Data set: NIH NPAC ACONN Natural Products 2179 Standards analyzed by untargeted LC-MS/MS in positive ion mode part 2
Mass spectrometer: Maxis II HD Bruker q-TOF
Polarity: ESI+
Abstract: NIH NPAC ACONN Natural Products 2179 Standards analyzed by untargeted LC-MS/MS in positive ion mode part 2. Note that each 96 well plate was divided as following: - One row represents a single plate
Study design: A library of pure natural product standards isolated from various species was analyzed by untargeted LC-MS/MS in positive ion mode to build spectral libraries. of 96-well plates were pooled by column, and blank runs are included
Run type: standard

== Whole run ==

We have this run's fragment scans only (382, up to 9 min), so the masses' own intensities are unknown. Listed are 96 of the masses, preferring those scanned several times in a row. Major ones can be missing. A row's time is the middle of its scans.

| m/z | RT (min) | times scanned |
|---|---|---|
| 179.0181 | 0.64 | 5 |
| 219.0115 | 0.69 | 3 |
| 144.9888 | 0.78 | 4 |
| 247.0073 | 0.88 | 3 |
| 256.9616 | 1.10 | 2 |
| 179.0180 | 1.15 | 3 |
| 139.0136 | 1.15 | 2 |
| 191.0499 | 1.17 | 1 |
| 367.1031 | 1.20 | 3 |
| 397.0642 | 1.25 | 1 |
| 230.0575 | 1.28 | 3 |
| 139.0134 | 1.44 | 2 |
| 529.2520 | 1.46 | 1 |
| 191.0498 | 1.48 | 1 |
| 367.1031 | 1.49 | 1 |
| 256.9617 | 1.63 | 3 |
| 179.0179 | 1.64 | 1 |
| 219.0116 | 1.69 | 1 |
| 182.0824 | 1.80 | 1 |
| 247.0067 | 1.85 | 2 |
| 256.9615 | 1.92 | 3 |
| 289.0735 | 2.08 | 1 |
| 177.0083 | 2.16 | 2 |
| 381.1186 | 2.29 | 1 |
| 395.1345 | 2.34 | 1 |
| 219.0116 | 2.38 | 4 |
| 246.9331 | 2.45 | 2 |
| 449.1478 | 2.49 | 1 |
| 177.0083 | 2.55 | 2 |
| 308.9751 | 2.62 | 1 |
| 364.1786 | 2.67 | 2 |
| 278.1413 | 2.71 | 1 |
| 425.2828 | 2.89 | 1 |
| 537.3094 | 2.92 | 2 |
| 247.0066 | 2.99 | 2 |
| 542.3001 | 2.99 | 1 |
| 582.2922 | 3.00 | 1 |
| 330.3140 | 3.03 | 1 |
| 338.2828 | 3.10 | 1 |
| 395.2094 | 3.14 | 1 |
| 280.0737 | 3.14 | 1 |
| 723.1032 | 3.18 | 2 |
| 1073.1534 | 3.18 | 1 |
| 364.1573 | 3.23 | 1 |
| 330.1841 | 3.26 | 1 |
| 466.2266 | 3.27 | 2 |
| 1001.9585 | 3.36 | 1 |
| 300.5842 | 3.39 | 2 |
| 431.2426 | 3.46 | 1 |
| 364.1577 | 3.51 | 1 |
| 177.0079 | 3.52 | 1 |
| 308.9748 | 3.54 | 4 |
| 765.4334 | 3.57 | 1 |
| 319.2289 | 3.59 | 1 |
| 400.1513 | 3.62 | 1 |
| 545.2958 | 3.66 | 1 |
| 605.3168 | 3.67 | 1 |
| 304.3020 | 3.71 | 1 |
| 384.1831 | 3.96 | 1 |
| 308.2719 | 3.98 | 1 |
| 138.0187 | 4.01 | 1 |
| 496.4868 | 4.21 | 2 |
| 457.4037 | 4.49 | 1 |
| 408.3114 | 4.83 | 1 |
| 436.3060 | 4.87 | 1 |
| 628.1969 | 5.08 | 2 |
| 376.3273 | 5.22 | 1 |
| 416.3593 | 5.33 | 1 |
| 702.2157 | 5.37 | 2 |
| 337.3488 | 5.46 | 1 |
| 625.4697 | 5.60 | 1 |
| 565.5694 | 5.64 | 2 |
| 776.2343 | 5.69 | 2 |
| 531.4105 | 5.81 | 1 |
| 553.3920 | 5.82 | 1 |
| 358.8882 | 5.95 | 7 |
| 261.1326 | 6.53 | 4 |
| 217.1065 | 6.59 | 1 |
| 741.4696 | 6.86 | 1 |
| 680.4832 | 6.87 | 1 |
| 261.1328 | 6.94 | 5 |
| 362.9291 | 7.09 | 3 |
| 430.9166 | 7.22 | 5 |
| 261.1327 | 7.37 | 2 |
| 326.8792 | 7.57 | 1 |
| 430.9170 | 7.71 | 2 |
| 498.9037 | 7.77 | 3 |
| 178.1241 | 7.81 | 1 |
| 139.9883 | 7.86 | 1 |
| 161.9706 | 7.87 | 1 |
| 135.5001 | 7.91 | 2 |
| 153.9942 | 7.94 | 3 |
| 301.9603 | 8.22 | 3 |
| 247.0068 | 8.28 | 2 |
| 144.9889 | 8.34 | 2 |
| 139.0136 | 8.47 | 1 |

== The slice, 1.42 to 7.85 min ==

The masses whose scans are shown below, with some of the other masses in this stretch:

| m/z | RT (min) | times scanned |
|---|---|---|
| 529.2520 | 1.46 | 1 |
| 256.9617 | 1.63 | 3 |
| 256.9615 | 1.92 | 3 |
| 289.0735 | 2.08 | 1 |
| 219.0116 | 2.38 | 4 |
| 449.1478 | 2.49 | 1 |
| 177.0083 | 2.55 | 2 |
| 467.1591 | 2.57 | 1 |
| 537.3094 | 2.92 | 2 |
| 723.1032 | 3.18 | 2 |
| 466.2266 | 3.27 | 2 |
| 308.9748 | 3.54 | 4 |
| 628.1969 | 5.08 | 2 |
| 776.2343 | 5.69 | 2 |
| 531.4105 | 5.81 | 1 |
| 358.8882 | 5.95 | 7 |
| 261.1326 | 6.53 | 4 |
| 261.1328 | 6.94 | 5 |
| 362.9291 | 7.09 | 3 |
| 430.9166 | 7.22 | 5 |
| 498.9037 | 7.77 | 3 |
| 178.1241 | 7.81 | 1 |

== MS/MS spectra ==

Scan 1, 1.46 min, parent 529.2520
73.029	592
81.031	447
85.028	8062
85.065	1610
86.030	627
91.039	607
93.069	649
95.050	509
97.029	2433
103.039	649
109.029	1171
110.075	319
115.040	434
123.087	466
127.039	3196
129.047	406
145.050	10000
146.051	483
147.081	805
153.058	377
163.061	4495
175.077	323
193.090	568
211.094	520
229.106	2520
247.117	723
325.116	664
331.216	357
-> Ion formula C22H41O14+; adduct and structure open.

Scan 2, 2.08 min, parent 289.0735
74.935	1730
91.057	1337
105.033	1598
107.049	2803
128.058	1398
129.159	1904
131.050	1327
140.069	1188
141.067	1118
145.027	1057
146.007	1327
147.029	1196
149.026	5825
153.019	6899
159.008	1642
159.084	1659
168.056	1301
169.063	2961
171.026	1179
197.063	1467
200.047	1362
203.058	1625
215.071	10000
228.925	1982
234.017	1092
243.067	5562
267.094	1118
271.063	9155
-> Ion formula C15H13O6+; adduct and structure open.

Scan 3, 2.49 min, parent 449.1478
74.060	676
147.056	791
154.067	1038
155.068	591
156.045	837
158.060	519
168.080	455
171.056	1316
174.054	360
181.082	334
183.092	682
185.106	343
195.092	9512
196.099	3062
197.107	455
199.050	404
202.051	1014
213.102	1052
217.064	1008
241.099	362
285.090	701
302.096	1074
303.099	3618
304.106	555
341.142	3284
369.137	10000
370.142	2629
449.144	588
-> Ion C23H21N4O6+, likely [M+H]+ of C23H20N4O6; structure open.

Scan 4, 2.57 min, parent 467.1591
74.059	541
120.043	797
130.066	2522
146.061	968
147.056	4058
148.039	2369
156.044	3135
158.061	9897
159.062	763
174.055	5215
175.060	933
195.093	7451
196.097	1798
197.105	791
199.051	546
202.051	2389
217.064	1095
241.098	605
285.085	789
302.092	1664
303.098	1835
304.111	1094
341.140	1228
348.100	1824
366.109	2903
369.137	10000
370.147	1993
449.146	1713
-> Ion formula C23H23N4O7+; adduct and structure open. Another ion of the same compound would help confirm this.

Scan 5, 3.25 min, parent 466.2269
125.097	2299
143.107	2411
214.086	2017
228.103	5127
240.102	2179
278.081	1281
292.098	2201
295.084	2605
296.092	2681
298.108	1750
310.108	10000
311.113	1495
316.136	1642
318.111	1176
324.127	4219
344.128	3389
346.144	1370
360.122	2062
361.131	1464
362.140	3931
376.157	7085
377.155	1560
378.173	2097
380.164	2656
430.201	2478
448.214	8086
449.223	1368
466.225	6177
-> Ion formula C27H32NO6+; adduct and structure open. Likely class: Quinolines and derivatives.

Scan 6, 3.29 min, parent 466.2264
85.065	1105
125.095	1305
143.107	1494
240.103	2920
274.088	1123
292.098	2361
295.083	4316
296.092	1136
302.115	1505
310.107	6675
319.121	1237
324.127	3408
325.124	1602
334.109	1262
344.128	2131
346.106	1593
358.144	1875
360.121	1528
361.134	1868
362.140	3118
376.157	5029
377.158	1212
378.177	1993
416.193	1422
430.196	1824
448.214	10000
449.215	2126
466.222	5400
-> Ion formula C27H32NO6+; adduct and structure open. Likely class: Quinolines and derivatives.

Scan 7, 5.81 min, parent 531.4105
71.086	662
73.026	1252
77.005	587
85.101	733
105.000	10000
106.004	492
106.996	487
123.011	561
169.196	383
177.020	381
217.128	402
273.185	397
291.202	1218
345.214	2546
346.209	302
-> Ion C30H59O5S+, likely [M+H]+ of C30H58O5S; structure open. Likely class: Carboxylic acids and derivatives.
Candidates for C30H58O5S [M+H]+, with the chance of each: 0.44 Didodecyl 3,3'-sulphinylbispropionate, CCCCCCCCCCCCOC(=O)CC[S+]([O-])CCC(=O)OCCCCCCCCCCCC; 0.04 CCCCCCCCCCCCOC(=O)CCSCCC(=O)OCCCCCCC(O)CCCCC; 0.03 CCCCCCCCCCCCOC(=O)CCSCC(O)C(=O)OCCCCCCCCCCCC; 0.03 CCCCCCCCCCCCOC(=O)CCSCCC(=O)OCCCCCCCCCCCCO (in silico); 0.46 not listed

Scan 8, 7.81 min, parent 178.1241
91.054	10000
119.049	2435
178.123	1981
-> Ion formula C11H16NO+; adduct and structure open.
Candidates for C11H16NO [M]+, with the chance of each: 0.21 (2-formylphenyl)methyl-trimethylazanium, C[N+](C)(C)Cc1ccccc1C=O; 0.21 (4-formylphenyl)methyl-trimethylazanium, C[N+](C)(C)Cc1ccc(C=O)cc1; 0.05 trimethyl-(2-oxo-1-phenylethyl)azanium, C[N+](C)(C)C(C=O)c1ccccc1; 0.05 trimethyl(phenacyl)azanium, C[N+](C)(C)CC(=O)c1ccccc1; 0.48 not listed

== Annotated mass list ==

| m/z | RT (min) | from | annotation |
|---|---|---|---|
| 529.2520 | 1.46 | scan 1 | C22H41O14+ |
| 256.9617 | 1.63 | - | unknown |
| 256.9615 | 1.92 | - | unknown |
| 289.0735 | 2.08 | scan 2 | C15H13O6+ |
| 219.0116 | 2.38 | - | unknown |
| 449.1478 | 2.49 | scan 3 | probably C23H20N4O6 [M+H]+ |
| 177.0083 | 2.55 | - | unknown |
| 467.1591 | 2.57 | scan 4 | probably C23H23N4O7+ |
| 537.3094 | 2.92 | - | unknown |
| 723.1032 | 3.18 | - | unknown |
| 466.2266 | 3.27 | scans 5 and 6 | C27H32NO6+ |
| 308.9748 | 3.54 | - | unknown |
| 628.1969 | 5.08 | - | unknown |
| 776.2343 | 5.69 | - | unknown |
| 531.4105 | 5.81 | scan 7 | probably C30H58O5S [M+H]+ |
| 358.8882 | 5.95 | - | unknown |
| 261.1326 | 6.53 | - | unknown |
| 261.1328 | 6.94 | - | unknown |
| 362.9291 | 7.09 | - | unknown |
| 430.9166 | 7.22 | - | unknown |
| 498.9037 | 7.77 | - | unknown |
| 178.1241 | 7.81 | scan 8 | C11H16NO+ |